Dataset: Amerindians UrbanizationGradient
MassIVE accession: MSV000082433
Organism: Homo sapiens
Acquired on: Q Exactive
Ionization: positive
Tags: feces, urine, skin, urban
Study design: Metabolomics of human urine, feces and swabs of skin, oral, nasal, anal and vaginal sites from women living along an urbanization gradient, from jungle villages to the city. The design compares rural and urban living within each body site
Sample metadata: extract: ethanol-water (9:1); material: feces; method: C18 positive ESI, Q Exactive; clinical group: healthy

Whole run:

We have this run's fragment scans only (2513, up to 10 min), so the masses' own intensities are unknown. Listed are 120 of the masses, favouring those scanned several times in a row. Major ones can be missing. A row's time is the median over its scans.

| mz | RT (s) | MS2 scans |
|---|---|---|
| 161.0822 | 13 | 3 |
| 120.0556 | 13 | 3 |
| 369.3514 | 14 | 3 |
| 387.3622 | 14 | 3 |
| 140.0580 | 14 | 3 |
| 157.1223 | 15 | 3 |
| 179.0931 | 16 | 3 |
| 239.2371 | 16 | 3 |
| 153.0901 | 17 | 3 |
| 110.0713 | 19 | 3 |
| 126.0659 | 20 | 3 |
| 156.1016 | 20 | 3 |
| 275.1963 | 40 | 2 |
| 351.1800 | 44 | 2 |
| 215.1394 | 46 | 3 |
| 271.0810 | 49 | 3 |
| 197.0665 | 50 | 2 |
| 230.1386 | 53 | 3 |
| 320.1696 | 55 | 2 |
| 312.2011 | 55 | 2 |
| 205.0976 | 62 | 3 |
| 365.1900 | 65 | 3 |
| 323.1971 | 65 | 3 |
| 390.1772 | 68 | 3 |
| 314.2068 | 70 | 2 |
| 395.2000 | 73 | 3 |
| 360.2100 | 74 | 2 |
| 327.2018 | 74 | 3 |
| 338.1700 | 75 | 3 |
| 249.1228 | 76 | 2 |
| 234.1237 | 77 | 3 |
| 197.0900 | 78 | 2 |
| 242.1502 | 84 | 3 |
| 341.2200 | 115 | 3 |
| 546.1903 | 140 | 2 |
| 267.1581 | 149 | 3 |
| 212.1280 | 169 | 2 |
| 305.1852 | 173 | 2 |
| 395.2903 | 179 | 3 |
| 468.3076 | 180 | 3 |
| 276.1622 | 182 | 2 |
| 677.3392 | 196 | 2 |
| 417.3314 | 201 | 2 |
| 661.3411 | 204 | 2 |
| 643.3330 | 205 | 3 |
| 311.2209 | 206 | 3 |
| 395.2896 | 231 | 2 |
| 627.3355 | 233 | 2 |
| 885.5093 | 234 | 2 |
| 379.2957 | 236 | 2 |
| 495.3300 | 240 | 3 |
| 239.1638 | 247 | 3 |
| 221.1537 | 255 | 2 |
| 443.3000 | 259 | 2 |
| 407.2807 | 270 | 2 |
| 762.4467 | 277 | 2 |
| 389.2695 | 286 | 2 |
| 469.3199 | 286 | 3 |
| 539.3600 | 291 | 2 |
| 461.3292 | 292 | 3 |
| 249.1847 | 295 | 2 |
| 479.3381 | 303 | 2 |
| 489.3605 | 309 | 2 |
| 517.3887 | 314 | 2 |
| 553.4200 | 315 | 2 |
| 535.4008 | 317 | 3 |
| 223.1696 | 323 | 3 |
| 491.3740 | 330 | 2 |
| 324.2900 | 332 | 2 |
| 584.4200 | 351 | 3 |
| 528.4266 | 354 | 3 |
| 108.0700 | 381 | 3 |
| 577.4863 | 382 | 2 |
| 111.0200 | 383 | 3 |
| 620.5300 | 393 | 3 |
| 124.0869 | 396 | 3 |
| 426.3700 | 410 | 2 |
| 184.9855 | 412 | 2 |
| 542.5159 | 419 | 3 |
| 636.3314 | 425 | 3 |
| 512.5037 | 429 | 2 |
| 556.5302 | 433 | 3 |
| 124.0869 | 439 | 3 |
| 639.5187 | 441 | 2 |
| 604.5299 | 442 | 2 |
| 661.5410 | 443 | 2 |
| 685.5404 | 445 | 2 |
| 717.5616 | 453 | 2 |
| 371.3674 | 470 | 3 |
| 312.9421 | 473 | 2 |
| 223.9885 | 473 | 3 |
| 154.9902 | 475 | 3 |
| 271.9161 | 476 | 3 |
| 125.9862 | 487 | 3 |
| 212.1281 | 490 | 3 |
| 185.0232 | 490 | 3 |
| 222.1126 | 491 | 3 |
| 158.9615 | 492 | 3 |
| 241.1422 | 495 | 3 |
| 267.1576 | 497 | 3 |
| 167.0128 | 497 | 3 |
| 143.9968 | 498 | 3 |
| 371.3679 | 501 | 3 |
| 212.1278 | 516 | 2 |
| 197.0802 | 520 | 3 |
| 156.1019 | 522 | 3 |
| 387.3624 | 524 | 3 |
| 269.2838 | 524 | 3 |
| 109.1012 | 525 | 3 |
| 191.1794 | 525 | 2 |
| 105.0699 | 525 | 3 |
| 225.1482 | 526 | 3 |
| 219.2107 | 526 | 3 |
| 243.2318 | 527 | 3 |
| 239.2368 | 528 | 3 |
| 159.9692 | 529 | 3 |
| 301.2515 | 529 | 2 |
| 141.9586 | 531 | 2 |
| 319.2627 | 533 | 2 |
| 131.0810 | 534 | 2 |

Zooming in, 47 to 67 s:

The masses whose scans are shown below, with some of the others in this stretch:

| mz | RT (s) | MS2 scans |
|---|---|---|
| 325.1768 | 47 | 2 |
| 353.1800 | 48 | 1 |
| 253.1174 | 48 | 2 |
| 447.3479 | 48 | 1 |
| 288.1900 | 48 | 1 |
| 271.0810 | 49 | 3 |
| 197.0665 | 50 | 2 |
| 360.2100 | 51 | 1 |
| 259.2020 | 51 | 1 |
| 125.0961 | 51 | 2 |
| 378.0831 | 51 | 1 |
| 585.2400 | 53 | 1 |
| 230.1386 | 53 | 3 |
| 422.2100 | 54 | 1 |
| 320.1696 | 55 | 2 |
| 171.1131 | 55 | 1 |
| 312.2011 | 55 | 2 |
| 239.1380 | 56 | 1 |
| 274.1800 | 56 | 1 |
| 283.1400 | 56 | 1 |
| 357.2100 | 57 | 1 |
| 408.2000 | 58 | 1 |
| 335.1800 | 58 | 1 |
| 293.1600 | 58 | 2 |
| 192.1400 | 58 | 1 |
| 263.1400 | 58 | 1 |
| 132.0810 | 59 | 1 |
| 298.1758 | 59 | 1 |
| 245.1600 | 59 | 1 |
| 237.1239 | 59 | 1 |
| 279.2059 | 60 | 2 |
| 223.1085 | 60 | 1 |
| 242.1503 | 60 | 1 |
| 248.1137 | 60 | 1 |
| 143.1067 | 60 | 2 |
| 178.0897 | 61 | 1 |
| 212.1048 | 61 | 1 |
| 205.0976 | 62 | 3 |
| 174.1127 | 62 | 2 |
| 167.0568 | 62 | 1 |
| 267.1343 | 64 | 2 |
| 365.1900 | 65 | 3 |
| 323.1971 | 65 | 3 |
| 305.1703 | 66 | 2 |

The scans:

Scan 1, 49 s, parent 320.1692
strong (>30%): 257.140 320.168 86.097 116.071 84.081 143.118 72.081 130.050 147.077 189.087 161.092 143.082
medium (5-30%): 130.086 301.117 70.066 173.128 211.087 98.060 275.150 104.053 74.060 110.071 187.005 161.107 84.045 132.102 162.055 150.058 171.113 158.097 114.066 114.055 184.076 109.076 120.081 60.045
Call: Tentative composition C14H26NO7+. A better scan would help confirm this.
Peak assignments: 60.045 C2H6NO+; 70.066 C4H8N+; 72.081 C4H10N+; 74.060 C3H8NO+; 84.045 C4H6NO+; 84.081 C5H10N+; 86.097 C5H12N+; 98.060 C5H8NO+; 114.055 C5H8NO2+; 116.071 C5H10NO2+; 120.081 C8H10N+; 130.050 C5H8NO3+; 130.086 C6H12NO2+; 132.102 C6H14NO2+; 158.097 C11H12N+; 162.055 C9H8NO2+; 257.140 C13H21O5+; 275.150 C13H23O6+; 320.168 precursor

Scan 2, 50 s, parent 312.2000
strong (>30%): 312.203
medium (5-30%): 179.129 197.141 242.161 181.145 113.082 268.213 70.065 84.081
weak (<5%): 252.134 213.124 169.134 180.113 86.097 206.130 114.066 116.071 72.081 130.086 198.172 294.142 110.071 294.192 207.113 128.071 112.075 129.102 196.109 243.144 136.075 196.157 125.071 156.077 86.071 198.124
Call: By mass alone: 116.071 C5H10NO2+, 86.097 C5H12N+, 84.081 C5H10N+, 72.081 C4H10N+, 70.065 C4H8N+. Possible markers: 84.081 (lysine or pipecolate immonium), 70.065 (proline immonium).

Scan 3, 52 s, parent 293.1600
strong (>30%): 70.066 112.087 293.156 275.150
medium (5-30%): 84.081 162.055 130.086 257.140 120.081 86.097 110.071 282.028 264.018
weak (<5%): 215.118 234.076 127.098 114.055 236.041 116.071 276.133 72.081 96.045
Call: Formula only (level 4): C14H20N4O3, [M+H]+.
Peak assignments: 70.066 C4H8N+; 84.081 C5H10N+; 86.097 C5H12N+; 110.071 C5H8N3+; 112.087 C5H10N3+; 120.081 C8H10N+; 127.098 C5H11N4+; 130.086 C6H12NO2+; 162.055 C9H8NO2+; 215.118 C13H15N2O+; 257.140 C14H17N4O+; 275.150 C14H19N4O2+

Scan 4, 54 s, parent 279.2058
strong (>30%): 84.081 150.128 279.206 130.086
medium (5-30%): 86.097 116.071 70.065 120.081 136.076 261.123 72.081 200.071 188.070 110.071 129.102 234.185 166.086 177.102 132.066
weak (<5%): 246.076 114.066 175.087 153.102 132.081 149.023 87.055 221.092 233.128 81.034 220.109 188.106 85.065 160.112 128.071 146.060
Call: Tentative composition C16H27N2O2+.
Peak assignments: 70.065 C4H8N+; 72.081 C4H10N+; 84.081 C5H10N+; 86.097 C5H12N+; 87.055 C3H7N2O+; 116.071 C5H10NO2+; 120.081 C8H10N+; 129.102 C6H13N2O+; 130.086 C6H12NO2+; 132.081 C9H10N+; 136.076 C8H10NO+; 150.128 C10H16N+; 153.102 C8H13N2O+; 166.086 C9H12NO2+; 177.102 C10H13N2O+; 234.185 C15H24NO+; 279.206 precursor

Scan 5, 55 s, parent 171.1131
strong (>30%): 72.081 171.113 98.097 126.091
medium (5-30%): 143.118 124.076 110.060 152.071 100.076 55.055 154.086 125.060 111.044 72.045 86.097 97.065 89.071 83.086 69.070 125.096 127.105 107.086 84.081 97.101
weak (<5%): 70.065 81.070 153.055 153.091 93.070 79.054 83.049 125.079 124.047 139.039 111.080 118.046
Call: The ion is C8H15N2O2+.
Peak assignments: 55.055 C4H7+; 69.070 C5H9+; 70.065 C4H8N+; 72.045 C3H6NO+; 72.081 C4H10N+; 79.054 C6H7+; 81.070 C6H9+; 83.086 C6H11+; 84.081 C5H10N+; 86.097 C5H12N+; 89.071 C3H9N2O+; 93.070 C7H9+; 97.065 C6H9O+; 97.101 C7H13+; 98.097 C6H12N+; 100.076 C5H10NO+; 110.060 C6H8NO+; 111.044 C6H7O2+; 124.076 C7H10NO+; 125.060 C7H9O2+; 126.091 C7H12NO+; 143.118 C7H15N2O+; 154.086 C8H12NO2+; 171.113 precursor

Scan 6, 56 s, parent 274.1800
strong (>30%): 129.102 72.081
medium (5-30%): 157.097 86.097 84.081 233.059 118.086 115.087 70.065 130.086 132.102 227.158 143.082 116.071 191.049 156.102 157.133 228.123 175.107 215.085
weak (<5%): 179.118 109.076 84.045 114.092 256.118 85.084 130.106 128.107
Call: Tentative composition C17H24NO2+. A better scan would help confirm this. Some main peaks are unassigned, so the spectrum may be mixed.

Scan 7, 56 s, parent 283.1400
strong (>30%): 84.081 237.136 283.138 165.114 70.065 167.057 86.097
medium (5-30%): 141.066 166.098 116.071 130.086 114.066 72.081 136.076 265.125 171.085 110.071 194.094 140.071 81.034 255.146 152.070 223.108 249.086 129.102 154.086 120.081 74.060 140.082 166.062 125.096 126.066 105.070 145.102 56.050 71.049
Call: Ion C12H19N4O4+, likely [M+H]+ of C12H18N4O4; structure open.
Peak assignments: 56.050 C3H6N+; 70.065 C4H8N+; 71.049 C4H7O+; 72.081 C4H10N+; 74.060 C3H8NO+; 81.034 C5H5O+; 84.081 C5H10N+; 86.097 C5H12N+; 105.070 C8H9+; 110.071 C5H8N3+; 114.066 C4H8N3O+; 116.071 C5H10NO2+; 120.081 C8H10N+; 125.096 C8H13O+; 126.066 C5H8N3O+; 129.102 C6H13N2O+; 130.086 C6H12NO2+; 136.076 C8H10NO+; 140.071 C7H10NO2+; 140.082 C6H10N3O+; 141.066 C6H9N2O2+; 152.070 C8H10NO2+; 154.086 C8H12NO2+; 165.114 C8H13N4+; 166.062 C7H8N3O2+; 166.098 C8H12N3O+; 167.057 C6H7N4O2+; 223.108 C11H15N2O3+; 237.136 C11H17N4O2+; 255.146 C11H19N4O3+; 283.138 precursor

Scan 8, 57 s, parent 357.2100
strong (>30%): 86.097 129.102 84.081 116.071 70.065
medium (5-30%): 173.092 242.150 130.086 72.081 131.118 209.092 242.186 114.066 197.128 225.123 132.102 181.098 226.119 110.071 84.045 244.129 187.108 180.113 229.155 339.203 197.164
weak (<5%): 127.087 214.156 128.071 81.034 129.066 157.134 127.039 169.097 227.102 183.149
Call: Ion C16H29N4O5+, likely [M+H]+ of C16H28N4O5; structure open.
Peak assignments: 70.065 C4H8N+; 72.081 C4H10N+; 81.034 C5H5O+; 84.045 C4H6NO+; 84.081 C5H10N+; 86.097 C5H12N+; 110.071 C5H8N3+; 114.066 C4H8N3O+; 116.071 C5H10NO2+; 127.039 C6H7O3+; 127.087 C6H11N2O+; 128.071 C6H10NO2+; 129.066 C5H9N2O2+; 129.102 C6H13N2O+; 130.086 C6H12NO2+; 131.118 C6H15N2O+; 132.102 C6H14NO2+; 157.134 C8H17N2O+; 169.097 C8H13N2O2+; 173.092 C7H13N2O3+; 180.113 C9H14N3O+; 181.098 C9H13N2O2+; 183.149 C10H19N2O+; 187.108 C8H15N2O3+; 197.128 C10H17N2O2+; 197.164 C11H21N2O+; 209.092 C10H13N2O3+; 214.156 C10H20N3O2+; 225.123 C11H17N2O3+; 226.119 C10H16N3O3+; 227.102 C10H15N2O4+; 229.155 C11H21N2O3+; 242.150 C11H20N3O3+; 242.186 C12H24N3O2+; 244.129 C10H18N3O4+; 339.203 C16H27N4O4+

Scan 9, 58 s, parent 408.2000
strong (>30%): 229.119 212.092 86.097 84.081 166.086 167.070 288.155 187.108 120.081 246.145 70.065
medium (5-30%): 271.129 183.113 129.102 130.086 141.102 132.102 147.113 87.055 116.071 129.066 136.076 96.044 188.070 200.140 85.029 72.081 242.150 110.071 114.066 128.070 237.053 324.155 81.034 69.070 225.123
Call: Ion C16H30N3O9+, likely [M+H]+ of C16H29N3O9; structure open.
Peak assignments: 69.070 C5H9+; 70.065 C4H8N+; 72.081 C4H10N+; 81.034 C5H5O+; 84.081 C5H10N+; 85.029 C4H5O2+; 86.097 C5H12N+; 87.055 C3H7N2O+; 96.044 C5H6NO+; 110.071 C5H8N3+; 114.066 C4H8N3O+; 116.071 C5H10NO2+; 120.081 C8H10N+; 128.070 C6H10NO2+; 129.066 C5H9N2O2+; 129.102 C6H13N2O+; 130.086 C6H12NO2+; 132.102 C6H14NO2+; 136.076 C8H10NO+; 141.102 C7H13N2O+; 147.113 C6H15N2O2+; 166.086 C9H12NO2+; 167.070 C9H11O3+; 183.113 C9H15N2O2+; 187.108 C8H15N2O3+; 188.070 C11H10NO2+; 200.140 C9H18N3O2+; 212.092 C10H14NO4+; 225.123 C11H17N2O3+; 229.119 C10H17N2O4+; 242.150 C11H20N3O3+; 246.145 C10H20N3O4+; 271.129 C12H19N2O5+; 288.155 C12H22N3O5+; 324.155 C15H22N3O5+

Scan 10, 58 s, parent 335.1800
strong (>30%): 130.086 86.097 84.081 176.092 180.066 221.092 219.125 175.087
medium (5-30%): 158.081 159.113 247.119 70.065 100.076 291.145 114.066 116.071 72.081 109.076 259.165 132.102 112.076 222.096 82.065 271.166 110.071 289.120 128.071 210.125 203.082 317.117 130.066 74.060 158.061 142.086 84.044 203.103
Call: Candidate ion formulas, none certain: C14H27N2O7+ 0.62. If right, neutral C14H26N2O7, [M+H]+. If C14H27N2O7+: assigned product ions: 291.145 C13H23O7+, 271.166 C13H23N2O4+, 259.165 C12H23N2O4+, 247.119 C11H19O6+, 221.092 C11H13N2O3+, 203.103 C8H15N2O4+, 203.082 C11H11N2O2+, 180.066 C9H10NO3+, 176.092 C7H14NO4+, 175.087 C10H11N2O+, 159.113 C7H15N2O2+, 158.081 C7H12NO3+, 158.061 C10H8NO+, 142.086 C7H12NO2+, 132.102 C6H14NO2+, 130.086 C6H12NO2+, 130.066 C9H8N+, 128.071 C6H10NO2+, 116.071 C5H10NO2+, 112.076 C6H10NO+, 109.076 C6H9N2+, 100.076 C5H10NO+, 86.097 C5H12N+, 84.081 C5H10N+, 84.044 C4H6NO+, 82.065 C5H8N+, 74.060 C3H8NO+, 72.081 C4H10N+, 70.065 C4H8N+. Losses from the precursor: C8H13NO5 to 132.102.

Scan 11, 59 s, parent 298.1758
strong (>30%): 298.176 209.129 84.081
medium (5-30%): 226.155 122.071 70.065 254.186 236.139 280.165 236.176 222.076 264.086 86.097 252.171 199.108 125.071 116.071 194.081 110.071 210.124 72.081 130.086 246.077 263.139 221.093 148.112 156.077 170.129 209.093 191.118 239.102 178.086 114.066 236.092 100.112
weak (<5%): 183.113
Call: Ion C14H24N3O4+, likely [M+H]+ of C14H23N3O4; structure open.
Peak assignments: 70.065 C4H8N+; 72.081 C4H10N+; 84.081 C5H10N+; 86.097 C5H12N+; 100.112 C6H14N+; 110.071 C5H8N3+; 114.066 C4H8N3O+; 116.071 C5H10NO2+; 122.071 C6H8N3+; 125.071 C6H9N2O+; 130.086 C6H12NO2+; 148.112 C10H14N+; 156.077 C6H10N3O2+; 170.129 C8H16N3O+; 178.086 C10H12NO2+; 183.113 C9H15N2O2+; 191.118 C11H15N2O+; 194.081 C10H12NO3+; 199.108 C9H15N2O3+; 209.093 C10H13N2O3+; 209.129 C11H17N2O2+; 210.124 C10H16N3O2+; 221.093 C11H13N2O3+; 226.155 C11H20N3O2+; 236.139 C12H18N3O2+; 236.176 C13H22N3O+; 239.102 C11H15N2O4+; 252.171 C13H22N3O2+; 254.186 C13H24N3O2+; 263.139 C14H19N2O3+; 280.165 C14H22N3O3+; 298.176 precursor

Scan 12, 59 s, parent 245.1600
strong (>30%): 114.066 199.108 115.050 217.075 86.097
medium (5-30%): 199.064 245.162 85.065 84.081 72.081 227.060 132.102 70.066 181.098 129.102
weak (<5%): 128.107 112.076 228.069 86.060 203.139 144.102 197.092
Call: Tentative composition C10H21N4O3+.
Peak assignments: 70.066 C4H8N+; 72.081 C4H10N+; 84.081 C5H10N+; 85.065 C5H9O+; 86.097 C5H12N+; 112.076 C6H10NO+; 114.066 C4H8N3O+; 115.050 C4H7N2O2+; 128.107 C7H14NO+; 129.102 C6H13N2O+; 132.102 C6H14NO2+; 181.098 C9H13N2O2+; 199.108 C9H15N2O3+; 245.162 precursor

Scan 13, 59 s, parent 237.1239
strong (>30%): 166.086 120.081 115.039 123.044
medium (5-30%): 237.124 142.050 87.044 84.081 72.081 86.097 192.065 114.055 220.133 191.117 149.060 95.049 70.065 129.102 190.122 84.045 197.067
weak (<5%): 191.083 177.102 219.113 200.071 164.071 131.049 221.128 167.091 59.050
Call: Ion C12H17N2O3+, likely [M+H]+ of C12H16N2O3; structure open.
Ranked candidates for C12H16N2O3 [M+H]+: 35% Ala-phe, CC(N)C(=O)NC(Cc1ccccc1)C(=O)O; 4% beta-Ala-Phe, NCCC(=O)NC(Cc1ccccc1)C(=O)O; 61% something else
Peak assignments: 70.065 C4H8N+; 72.081 C4H10N+; 84.045 C4H6NO+; 84.081 C5H10N+; 86.097 C5H12N+; 87.044 C4H7O2+; 95.049 C6H7O+; 114.055 C5H8NO2+; 115.039 C5H7O3+; 120.081 C8H10N+; 123.044 C7H7O2+; 129.102 C6H13N2O+; 142.050 C6H8NO3+; 149.060 C9H9O2+; 166.086 C9H12NO2+; 177.102 C10H13N2O+; 191.117 C11H15N2O+; 192.065 C10H10NO3+; 219.113 C12H15N2O2+; 237.124 precursor

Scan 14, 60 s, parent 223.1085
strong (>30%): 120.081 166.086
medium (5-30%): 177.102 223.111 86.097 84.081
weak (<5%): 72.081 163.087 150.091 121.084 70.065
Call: Neutral formula C11H14N2O3 ([M+H]+); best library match Glycyl-L-phenylalanine, SMILES NCC(=O)NC(Cc1ccccc1)C(=O)O.
Peak assignments: 120.081 C8H10N+ phenylalanine immonium; 166.086 C9H12NO2+; 177.102 C10H13N2O+

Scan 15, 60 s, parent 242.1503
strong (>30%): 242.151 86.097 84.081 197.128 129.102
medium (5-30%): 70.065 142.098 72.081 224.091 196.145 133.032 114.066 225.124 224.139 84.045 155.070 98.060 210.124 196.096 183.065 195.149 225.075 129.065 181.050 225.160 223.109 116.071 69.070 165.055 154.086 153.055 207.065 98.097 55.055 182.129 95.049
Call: Tentative composition C11H20N3O3+.
Peak assignments: 55.055 C4H7+; 69.070 C5H9+; 70.065 C4H8N+; 72.081 C4H10N+; 84.045 C4H6NO+; 84.081 C5H10N+; 86.097 C5H12N+; 95.049 C6H7O+; 98.060 C5H8NO+; 98.097 C6H12N+; 114.066 C4H8N3O+; 116.071 C5H10NO2+; 129.065 C5H9N2O2+; 129.102 C6H13N2O+; 142.098 C6H12N3O+; 153.055 C8H9O3+; 154.086 C8H12NO2+; 155.070 C8H11O3+; 182.129 C9H16N3O+; 196.096 C10H14NO3+; 196.145 C10H18N3O+; 197.128 C10H17N2O2+; 210.124 C10H16N3O2+; 224.139 C11H18N3O2+; 225.124 C11H17N2O3+; 242.151 precursor

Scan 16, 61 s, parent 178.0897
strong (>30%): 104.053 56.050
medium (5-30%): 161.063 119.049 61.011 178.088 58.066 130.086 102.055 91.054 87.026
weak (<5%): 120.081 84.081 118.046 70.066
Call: [M+H]+ of C7H15NO2S. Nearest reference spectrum Methionine ethyl ester, CCOC(=O)C(N)CCSC; the fit is partial, so an isomer is as likely.
Peak assignments: 56.050 C3H6N+; 61.011 C2H5S+; 87.026 C4H7S+; 102.055 C4H8NO2+; 104.053 C4H10NS+; 130.086 C6H12NO2+; 161.063 C7H13O2S+; 178.088 precursor

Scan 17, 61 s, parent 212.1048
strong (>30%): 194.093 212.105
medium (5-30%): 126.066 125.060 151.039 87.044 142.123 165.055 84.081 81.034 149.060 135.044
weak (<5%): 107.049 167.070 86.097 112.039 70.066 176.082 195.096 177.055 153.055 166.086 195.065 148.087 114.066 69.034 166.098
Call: Ion C9H14N3O3+, likely [M+H]+ of C9H13N3O3; structure open.
Peak assignments: 70.066 C4H8N+; 81.034 C5H5O+; 84.081 C5H10N+; 86.097 C5H12N+; 87.044 C4H7O2+; 107.049 C7H7O+; 112.039 C5H6NO2+; 125.060 C7H9O2+; 126.066 C5H8N3O+; 135.044 C8H7O2+; 151.039 C8H7O3+; 194.093 C9H12N3O2+; 212.105 precursor

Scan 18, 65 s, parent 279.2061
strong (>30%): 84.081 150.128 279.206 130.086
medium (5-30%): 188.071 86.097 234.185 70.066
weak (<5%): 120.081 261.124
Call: The ion is C16H27N2O2+.
Peak assignments: 70.066 C4H8N+; 84.081 C5H10N+; 86.097 C5H12N+; 130.086 C6H12NO2+; 150.128 C10H16N+; 234.185 C15H24NO+; 279.206 precursor

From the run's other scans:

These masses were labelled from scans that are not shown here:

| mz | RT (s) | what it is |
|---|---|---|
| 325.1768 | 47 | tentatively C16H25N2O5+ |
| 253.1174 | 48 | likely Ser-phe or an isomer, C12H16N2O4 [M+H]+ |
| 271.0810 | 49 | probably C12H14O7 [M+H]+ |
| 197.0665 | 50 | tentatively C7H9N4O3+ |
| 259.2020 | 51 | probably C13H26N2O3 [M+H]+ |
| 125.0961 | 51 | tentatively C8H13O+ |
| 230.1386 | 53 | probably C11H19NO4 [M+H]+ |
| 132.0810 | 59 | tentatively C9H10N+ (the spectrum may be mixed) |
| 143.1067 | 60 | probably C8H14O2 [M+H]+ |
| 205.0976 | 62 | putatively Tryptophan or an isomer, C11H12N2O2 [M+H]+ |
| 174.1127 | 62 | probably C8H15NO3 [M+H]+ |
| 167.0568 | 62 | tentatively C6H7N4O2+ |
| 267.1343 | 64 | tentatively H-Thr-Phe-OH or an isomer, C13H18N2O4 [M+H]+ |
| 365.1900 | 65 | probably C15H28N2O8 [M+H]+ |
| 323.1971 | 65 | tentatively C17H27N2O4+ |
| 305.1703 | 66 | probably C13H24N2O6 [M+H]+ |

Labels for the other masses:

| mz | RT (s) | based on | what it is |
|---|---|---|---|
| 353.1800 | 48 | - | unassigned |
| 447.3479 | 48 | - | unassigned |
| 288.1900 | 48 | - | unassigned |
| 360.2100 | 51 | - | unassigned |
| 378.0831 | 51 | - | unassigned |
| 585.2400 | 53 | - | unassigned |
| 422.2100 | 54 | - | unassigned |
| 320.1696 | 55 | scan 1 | tentatively C14H26NO7+ |
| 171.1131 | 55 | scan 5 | C8H15N2O2+ |
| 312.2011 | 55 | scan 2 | unassigned |
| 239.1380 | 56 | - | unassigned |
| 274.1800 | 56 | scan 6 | tentatively C17H24NO2+ (the spectrum may be mixed) |
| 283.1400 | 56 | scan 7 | probably C12H18N4O4 [M+H]+ |
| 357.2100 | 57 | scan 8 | probably C16H28N4O5 [M+H]+ |
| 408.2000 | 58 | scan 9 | probably C16H29N3O9 [M+H]+ |
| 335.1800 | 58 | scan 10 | unassigned |
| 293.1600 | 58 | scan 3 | probably C14H20N4O3 [M+H]+ |
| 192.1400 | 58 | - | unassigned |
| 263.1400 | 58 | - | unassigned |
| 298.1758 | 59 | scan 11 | probably C14H23N3O4 [M+H]+ |
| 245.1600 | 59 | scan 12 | tentatively C10H21N4O3+ |
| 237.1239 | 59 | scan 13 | probably C12H16N2O3 [M+H]+ |
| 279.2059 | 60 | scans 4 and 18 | tentatively C16H27N2O2+ |
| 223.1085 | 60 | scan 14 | putatively Glycyl-L-phenylalanine, C11H14N2O3 [M+H]+ |
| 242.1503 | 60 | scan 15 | tentatively C11H20N3O3+ |
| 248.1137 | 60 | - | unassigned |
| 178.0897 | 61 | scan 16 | tentatively Methionine ethyl ester or an isomer, C7H15NO2S [M+H]+ |
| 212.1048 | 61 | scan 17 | probably C9H13N3O3 [M+H]+ |